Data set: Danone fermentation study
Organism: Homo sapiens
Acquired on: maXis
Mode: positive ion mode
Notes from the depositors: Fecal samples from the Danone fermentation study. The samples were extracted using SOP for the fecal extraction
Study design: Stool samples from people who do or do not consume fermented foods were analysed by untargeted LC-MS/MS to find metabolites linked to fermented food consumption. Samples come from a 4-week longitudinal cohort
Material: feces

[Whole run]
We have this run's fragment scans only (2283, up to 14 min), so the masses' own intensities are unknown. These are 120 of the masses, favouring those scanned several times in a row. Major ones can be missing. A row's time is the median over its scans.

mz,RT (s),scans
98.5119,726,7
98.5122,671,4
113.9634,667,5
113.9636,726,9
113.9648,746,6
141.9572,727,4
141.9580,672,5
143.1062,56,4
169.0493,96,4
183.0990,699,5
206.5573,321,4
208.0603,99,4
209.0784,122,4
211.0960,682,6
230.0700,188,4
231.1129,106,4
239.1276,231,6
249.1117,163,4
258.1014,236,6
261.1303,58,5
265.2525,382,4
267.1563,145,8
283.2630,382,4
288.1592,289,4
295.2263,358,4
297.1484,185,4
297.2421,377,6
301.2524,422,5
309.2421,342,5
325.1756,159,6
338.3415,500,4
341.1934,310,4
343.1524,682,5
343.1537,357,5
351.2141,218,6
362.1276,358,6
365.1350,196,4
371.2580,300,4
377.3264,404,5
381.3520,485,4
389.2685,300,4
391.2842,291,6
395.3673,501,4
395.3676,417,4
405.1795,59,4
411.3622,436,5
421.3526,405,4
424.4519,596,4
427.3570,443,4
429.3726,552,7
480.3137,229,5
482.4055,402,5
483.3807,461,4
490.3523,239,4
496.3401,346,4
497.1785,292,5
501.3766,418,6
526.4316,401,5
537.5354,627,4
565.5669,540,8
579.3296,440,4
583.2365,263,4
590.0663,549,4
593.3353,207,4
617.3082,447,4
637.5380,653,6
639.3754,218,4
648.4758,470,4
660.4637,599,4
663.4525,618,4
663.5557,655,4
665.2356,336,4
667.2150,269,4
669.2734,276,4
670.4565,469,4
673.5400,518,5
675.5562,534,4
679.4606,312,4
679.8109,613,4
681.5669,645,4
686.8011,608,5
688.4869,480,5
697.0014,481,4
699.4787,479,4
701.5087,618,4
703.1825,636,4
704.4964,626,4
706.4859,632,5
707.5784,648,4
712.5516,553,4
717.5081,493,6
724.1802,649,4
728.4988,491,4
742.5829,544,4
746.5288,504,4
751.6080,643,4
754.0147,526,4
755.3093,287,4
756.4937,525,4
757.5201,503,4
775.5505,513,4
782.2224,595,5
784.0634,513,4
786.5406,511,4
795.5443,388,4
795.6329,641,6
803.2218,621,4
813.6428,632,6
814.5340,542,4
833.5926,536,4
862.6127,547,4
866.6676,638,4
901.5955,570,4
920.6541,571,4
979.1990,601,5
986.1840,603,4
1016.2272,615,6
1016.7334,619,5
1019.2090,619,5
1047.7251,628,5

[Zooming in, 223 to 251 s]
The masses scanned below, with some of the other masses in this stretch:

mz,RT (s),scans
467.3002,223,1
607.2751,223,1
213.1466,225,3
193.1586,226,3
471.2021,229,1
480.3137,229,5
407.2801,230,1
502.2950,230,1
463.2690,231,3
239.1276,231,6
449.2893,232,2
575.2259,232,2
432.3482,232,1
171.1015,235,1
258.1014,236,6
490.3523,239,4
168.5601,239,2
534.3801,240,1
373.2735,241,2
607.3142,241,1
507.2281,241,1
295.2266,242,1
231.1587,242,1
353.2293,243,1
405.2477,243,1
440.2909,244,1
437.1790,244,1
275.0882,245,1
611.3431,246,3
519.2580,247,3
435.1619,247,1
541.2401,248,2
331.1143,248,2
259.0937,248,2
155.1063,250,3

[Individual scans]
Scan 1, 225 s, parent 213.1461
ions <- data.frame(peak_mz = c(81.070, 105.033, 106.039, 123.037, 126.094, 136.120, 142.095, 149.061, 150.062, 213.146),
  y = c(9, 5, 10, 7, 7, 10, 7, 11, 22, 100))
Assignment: Best ion formula, uncertain: C12H21O3+. The call may need more than this one scan.

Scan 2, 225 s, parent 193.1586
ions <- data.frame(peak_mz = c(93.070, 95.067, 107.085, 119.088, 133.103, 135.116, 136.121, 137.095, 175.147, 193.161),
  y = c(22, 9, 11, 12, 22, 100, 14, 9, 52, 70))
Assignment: Neutral losses: H2O to 175.147. Formula candidates: C13H21O+ 0.91. Assuming C13H21O+: assigned ions: 175.147 C13H19+, 137.095 C9H13O+, 135.116 C10H15+, 107.085 C8H11+, 93.070 C7H9+.

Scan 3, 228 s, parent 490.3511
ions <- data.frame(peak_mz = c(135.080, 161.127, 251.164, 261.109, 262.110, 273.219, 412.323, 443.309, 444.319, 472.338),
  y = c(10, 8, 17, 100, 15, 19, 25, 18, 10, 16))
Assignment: Best ion formula, uncertain: C29H48NO5+. Some main peaks are unassigned, so the spectrum may be mixed.

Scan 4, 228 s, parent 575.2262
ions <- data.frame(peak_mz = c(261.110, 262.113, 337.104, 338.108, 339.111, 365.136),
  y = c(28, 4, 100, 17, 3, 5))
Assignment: Best ion formula, uncertain: C31H36NaO9+.

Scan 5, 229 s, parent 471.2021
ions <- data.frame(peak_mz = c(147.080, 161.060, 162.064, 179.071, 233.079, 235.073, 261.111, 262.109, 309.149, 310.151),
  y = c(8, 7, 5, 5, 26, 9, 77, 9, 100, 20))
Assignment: Best ion formula, uncertain: C24H32NaO8+. A better scan would help confirm this.
Annotated peaks:
  147.080: C10H11O+
  161.060: C10H9O2+
  179.071: C10H11O3+
  309.149: C20H21O3+

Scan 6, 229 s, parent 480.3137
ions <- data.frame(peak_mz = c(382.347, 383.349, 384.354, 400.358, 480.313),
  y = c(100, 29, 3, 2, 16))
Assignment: C27H46NO4S+; most likely C27H45NO4S as [M+H]+. No structure assigned.
Annotated peaks:
  382.347: C27H44N+
  480.313: C27H46NO4S+ (precursor)

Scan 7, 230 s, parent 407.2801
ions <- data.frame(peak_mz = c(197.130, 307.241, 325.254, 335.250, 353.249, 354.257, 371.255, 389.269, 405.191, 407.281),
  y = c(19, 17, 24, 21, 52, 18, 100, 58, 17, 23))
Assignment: Composition C24H39O5+; not identified further.
Annotated peaks:
  307.241: C23H31+
  325.254: C23H33O+
  353.249: C24H33O2+
  371.255: C24H35O3+
  389.269: C24H37O4+
  407.281: C24H39O5+ (precursor)

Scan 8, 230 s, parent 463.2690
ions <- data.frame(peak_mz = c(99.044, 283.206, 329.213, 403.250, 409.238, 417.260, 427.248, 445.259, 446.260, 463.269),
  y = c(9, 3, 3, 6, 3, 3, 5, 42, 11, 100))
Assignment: C26H39O7+; most likely C26H38O7 as [M+H]+. No structure assigned.
Annotated peaks:
  99.044: C5H7O2+
  283.206: C20H27O+
  329.213: C21H29O3+
  403.250: C24H35O5+
  409.238: C26H33O4+
  417.260: C25H37O5+
  427.248: C26H35O5+
  445.259: C26H37O6+
  463.269: C26H39O7+ (precursor)

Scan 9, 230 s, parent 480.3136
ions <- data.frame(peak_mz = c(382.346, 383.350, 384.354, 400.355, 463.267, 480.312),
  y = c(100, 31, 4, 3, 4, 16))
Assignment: C27H46NO4S+; most likely C27H45NO4S as [M+H]+. No structure assigned.
Annotated peaks:
  382.346: C27H44N+

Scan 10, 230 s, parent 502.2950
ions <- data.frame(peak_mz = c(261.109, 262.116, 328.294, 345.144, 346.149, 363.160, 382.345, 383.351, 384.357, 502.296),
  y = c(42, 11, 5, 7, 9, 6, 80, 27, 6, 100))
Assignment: Elutes with scan 6, and the two masses fit one molecule, C27H45NO4S, as [M+H]+ there and [M+Na]+ here. The ion is then C27H45NNaO4S+.
Annotated peaks:
  261.109: C13H18NaO4+
  328.294: C21H39NNa+
  382.345: C25H45NNa+
  502.296: C27H45NNaO4S+ (precursor)

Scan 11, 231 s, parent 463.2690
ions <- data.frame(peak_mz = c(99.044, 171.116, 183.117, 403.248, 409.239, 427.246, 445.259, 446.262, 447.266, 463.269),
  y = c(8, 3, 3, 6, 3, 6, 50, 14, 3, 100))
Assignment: Composition C26H39O7+; not identified further.
Annotated peaks:
  99.044: C5H7O2+
  171.116: C13H15+
  183.117: C14H15+
  403.248: C24H35O5+
  409.239: C26H33O4+
  427.246: C26H35O5+
  445.259: C26H37O6+
  463.269: C26H39O7+ (precursor)

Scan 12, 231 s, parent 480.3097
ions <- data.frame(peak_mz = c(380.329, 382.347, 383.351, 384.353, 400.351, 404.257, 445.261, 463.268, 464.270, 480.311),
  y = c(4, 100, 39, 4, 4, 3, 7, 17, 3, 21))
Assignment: C27H46NO4S+; most likely C27H45NO4S as [M+H]+. No structure assigned. Likely class: Steroids and steroid derivatives.
Annotated peaks:
  382.347: C27H44N+
  480.311: C27H46NO4S+ (precursor)

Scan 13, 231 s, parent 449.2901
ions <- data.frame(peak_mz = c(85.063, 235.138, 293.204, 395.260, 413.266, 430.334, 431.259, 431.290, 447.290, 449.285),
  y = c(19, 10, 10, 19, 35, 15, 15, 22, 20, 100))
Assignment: Best ion formula, uncertain: C26H41O6+.

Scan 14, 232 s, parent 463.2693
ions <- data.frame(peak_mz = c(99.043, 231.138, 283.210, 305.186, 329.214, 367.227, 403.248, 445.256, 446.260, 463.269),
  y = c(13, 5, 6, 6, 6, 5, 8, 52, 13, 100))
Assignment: Best ion formula, uncertain: C26H39O7+. A better scan would help confirm this.
Annotated peaks:
  99.043: C5H7O2+
  231.138: C15H19O2+
  367.227: C24H31O3+
  403.248: C24H35O5+
  445.256: C26H37O6+
  463.269: C26H39O7+ (precursor)

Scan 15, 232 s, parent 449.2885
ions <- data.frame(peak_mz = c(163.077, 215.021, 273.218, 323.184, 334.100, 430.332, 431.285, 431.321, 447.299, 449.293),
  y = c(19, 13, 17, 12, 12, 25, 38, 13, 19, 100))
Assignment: No confident match or formula.

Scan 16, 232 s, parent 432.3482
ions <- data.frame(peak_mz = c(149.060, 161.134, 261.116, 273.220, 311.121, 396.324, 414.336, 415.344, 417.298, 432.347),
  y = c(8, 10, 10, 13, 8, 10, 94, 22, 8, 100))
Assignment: Best ion formula, uncertain: C27H46NO3+.
Annotated peaks:
  149.060: C9H9O2+
  273.220: C19H29O+
  396.324: C27H42NO+
  414.336: C27H44NO2+
  432.347: C27H46NO3+ (precursor)

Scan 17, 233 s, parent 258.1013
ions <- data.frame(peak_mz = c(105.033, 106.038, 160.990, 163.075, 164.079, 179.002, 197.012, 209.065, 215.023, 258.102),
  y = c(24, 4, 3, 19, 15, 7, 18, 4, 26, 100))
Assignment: Likely calcium adduct ion: CaC10H20NO4+.

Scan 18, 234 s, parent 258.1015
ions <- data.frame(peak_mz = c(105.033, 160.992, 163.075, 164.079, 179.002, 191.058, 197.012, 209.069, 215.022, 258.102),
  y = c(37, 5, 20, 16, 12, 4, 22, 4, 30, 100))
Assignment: Likely calcium adduct ion: CaC10H20NO4+.

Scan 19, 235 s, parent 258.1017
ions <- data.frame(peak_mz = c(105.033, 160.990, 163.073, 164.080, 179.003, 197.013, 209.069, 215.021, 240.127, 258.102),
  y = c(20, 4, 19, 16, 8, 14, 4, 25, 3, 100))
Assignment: Likely calcium adduct ion: CaC10H20NO4+.

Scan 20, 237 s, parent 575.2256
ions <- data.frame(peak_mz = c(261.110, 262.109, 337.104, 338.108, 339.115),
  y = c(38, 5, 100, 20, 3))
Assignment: Best ion formula, uncertain: C31H36NaO9+.

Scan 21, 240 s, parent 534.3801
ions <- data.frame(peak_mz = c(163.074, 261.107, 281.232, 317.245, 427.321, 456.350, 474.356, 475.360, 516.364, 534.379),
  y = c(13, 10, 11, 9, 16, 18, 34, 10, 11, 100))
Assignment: Best ion formula, uncertain: C31H52NO6+. A better scan would help confirm this.
Annotated peaks:
  163.074: C10H11O2+
  317.245: C21H33O2+
  427.321: C28H43O3+
  456.350: C29H46NO3+
  474.356: C29H48NO4+
  516.364: C31H50NO5+
  534.379: C31H52NO6+ (precursor)

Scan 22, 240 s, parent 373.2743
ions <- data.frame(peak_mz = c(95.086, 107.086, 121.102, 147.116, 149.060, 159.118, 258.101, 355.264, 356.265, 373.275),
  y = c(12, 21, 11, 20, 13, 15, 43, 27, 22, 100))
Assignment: Best ion formula, uncertain: C24H37O3+.

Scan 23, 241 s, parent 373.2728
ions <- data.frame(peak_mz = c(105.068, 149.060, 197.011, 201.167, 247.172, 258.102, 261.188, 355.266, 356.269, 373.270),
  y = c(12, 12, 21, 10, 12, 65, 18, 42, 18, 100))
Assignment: Best ion formula, uncertain: C24H37O3+.

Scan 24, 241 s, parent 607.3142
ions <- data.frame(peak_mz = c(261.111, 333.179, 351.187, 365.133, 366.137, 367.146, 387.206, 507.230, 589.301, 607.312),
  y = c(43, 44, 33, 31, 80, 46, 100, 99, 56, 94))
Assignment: C33H43N4O7+; most likely C33H42N4O7 as [M+H]+. No structure assigned. A better scan would help confirm this.
Annotated peaks:
  365.133: C17H21N2O7+
  507.230: C32H31N2O4+
  589.301: C33H41N4O6+
  607.312: C33H43N4O7+ (precursor)

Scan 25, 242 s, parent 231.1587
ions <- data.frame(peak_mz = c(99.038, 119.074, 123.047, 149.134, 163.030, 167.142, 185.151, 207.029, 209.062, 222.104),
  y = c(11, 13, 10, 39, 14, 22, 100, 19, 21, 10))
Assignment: C12H23O4+; most likely C12H22O4 as [M+H]+. No structure assigned.

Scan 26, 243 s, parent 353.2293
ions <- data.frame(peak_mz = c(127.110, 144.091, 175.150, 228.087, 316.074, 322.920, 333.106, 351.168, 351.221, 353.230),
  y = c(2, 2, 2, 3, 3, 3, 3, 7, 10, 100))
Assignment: Best ion formula, uncertain: C20H33O5+. A better scan would help confirm this.

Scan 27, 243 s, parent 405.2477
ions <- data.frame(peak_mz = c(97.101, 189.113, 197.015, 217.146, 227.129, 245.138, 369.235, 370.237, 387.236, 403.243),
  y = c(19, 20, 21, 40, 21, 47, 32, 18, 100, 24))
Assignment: Best ion formula, uncertain: C20H37O8+.
Annotated peaks:
  97.101: C7H13+
  189.113: C9H17O4+
  227.129: C12H19O4+
  245.138: C12H21O5+
  387.236: C20H35O7+

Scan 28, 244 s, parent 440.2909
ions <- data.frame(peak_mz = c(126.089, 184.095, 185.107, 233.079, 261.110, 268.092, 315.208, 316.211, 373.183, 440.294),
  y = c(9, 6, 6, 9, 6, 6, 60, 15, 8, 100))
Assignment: Best ion formula, uncertain: C26H38N3O3+. A better scan would help confirm this.
Annotated peaks:
  184.095: C9H14NO3+
  185.107: C12H13N2+
  440.294: C26H38N3O3+ (precursor)

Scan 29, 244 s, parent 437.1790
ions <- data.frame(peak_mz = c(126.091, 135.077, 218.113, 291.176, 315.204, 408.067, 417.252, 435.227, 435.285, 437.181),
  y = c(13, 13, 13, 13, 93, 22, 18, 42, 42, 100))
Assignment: Best ion formula, uncertain: C20H30NaO9+. A better scan would help confirm this. Some main peaks are unassigned, so the spectrum may be mixed.

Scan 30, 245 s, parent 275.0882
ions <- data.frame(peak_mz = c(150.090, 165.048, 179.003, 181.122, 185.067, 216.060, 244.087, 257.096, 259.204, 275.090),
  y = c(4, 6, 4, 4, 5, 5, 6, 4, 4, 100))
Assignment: Best ion formula, uncertain: C13H16NaO5+. This ion alone may not settle the call.

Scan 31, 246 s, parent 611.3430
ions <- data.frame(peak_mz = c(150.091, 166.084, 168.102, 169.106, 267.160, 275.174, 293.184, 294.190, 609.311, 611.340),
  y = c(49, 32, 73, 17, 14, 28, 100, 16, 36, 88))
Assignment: C33H47N4O7+; most likely C33H46N4O7 as [M+H]+. No structure assigned. A better scan would help confirm this.
Annotated peaks:
  150.091: C9H12NO+
  168.102: C9H14NO2+
  275.174: C16H23N2O2+
  611.340: C33H47N4O7+ (precursor)

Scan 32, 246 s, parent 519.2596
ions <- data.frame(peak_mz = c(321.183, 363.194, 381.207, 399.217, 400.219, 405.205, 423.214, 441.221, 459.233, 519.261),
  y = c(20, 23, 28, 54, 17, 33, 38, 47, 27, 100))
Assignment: C28H39O9+; most likely C28H38O9 as [M+H]+. No structure assigned.
Annotated peaks:
  321.183: C22H25O2+
  381.207: C24H29O4+
  399.217: C24H31O5+
  405.205: C26H29O4+
  423.214: C26H31O5+
  459.233: C26H35O7+
  519.261: C28H39O9+ (precursor)

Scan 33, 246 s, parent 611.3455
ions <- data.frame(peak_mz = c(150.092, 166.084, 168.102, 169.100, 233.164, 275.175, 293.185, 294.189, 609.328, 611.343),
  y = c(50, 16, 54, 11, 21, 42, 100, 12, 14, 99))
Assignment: C33H47N4O7+; most likely C33H46N4O7 as [M+H]+. No structure assigned. Likely class: Tetrapyrroles and derivatives. A better scan would help confirm this.
Annotated peaks:
  150.092: C9H12NO+
  168.102: C9H14NO2+
  169.100: C13H13+
  233.164: C14H21N2O+
  275.175: C16H23N2O2+
  293.185: C16H25N2O3+
  611.343: C33H47N4O7+ (precursor)

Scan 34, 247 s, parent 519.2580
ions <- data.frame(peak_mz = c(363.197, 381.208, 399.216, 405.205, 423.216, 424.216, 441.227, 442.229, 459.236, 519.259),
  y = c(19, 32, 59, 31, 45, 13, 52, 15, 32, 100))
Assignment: C28H39O9+; most likely C28H38O9 as [M+H]+. No structure assigned.
Annotated peaks:
  381.208: C24H29O4+
  399.216: C24H31O5+
  405.205: C26H29O4+
  423.216: C26H31O5+
  441.227: C26H33O6+
  459.236: C26H35O7+
  519.259: C28H39O9+ (precursor)

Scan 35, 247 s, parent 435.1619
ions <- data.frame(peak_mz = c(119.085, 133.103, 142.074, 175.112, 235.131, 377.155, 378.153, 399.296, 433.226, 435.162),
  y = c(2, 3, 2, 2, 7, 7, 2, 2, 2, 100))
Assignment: Best ion formula, uncertain: C20H28NaO9+. A better scan would help confirm this.

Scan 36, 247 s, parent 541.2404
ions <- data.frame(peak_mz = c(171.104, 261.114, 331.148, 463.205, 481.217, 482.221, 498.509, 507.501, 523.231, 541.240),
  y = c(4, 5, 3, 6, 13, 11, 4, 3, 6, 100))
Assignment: Elutes with scan 32, and together they fit one molecule, C28H38O9, as [M+H]+ there and [M+Na]+ here. The ion is then C28H38NaO9+.

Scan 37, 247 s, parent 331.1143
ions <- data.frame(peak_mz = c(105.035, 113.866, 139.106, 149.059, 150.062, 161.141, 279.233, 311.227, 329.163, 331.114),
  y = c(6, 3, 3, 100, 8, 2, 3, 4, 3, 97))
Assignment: Best ion formula, uncertain: C16H20NaO6+. A better scan would help confirm this.
Annotated peaks:
  149.059: C9H9O2+
  331.114: C16H20NaO6+ (precursor)

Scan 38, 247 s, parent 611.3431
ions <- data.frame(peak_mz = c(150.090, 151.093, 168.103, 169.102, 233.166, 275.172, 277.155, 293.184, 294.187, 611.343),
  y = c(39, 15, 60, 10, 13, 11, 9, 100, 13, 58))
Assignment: C33H47N4O7+; most likely C33H46N4O7 as [M+H]+. No structure assigned. A better scan would help confirm this.
Annotated peaks:
  168.103: C9H14NO2+
  169.102: C13H13+
  233.166: C14H21N2O+
  275.172: C11H23N4O4+
  277.155: C15H21N2O3+
  293.184: C16H25N2O3+
  611.343: C33H47N4O7+ (precursor)

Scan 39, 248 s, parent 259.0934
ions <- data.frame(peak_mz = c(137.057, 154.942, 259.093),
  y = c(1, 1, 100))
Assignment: Best ion formula, uncertain: C13H16NaO4+. A better scan would help confirm this.

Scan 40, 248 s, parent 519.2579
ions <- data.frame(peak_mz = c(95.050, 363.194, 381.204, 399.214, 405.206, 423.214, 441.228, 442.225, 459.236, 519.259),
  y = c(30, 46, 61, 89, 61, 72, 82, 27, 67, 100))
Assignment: C28H39O9+; most likely C28H38O9 as [M+H]+. No structure assigned.
Annotated peaks:
  95.050: C6H7O+
  381.204: C24H29O4+
  399.214: C24H31O5+
  405.206: C26H29O4+
  423.214: C26H31O5+
  441.228: C26H33O6+
  459.236: C26H35O7+
  519.259: C28H39O9+ (precursor)

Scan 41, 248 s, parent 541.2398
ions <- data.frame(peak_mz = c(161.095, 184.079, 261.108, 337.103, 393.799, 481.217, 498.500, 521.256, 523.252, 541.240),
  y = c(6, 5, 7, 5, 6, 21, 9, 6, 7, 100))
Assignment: Elutes with scan 32, and the two masses fit one molecule, C28H38O9, as [M+H]+ there and [M+Na]+ here. So this ion is probably C28H38NaO9+.

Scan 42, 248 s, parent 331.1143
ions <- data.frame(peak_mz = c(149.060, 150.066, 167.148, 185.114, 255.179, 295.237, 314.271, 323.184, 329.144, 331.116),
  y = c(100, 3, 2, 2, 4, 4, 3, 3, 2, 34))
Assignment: Best ion formula, uncertain: C16H20NaO6+. A better scan would help confirm this.
Annotated peaks:
  149.060: C9H9O2+
  331.116: C16H20NaO6+ (precursor)

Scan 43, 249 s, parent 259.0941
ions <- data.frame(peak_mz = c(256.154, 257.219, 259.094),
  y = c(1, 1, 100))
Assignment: Best ion formula, uncertain: C13H16NaO4+. A better scan would help confirm this.

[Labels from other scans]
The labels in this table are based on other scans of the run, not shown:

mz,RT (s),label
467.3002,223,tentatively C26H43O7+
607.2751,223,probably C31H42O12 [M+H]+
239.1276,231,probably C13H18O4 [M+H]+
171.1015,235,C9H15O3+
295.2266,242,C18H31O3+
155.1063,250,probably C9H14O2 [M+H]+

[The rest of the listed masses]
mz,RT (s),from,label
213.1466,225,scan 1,tentatively C12H21O3+
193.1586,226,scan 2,no label
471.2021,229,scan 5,tentatively C24H32NaO8+
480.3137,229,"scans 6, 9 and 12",probably C27H45NO4S [M+H]+
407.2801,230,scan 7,C24H39O5+
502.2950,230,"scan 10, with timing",probably [M+Na]+ of the molecule that gives 480.3137 (C27H45NO4S)
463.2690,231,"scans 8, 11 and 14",probably C26H38O7 [M+H]+
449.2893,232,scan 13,tentatively C26H41O6+
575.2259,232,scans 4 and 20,tentatively C31H36NaO9+
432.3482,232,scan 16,tentatively C27H46NO3+
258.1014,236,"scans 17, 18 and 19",probably a calcium adduct ion
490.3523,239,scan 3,tentatively C29H48NO5+ (the spectrum may be mixed)
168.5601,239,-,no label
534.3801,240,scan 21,tentatively C31H52NO6+
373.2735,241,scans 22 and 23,tentatively C24H37O3+
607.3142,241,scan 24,probably C33H42N4O7 [M+H]+
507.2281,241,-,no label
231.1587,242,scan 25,probably C12H22O4 [M+H]+
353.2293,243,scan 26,tentatively C20H33O5+
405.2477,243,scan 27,tentatively C20H37O8+
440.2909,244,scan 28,tentatively C26H38N3O3+
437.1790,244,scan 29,tentatively C20H30NaO9+ (the spectrum may be mixed)
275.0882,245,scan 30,tentatively C13H16NaO5+
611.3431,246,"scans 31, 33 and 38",probably C33H46N4O7 [M+H]+
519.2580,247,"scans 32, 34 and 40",probably C28H38O9 [M+H]+
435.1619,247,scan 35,tentatively C20H28NaO9+
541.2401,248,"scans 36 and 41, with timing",probably [M+Na]+ of the molecule that gives 519.2580 (C28H38O9)
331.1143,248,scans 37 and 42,tentatively C16H20NaO6+
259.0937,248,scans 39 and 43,tentatively C13H16NaO4+

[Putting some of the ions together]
- At 229 s, 2 masses probably come from one molecule, C27H45NO4S: 480.3137 [M+H]+ and 502.2950 [M+Na]+.
- At 247 s, 2 masses probably come from one molecule, C28H38O9: 519.2580 [M+H]+ and 541.2401 [M+Na]+.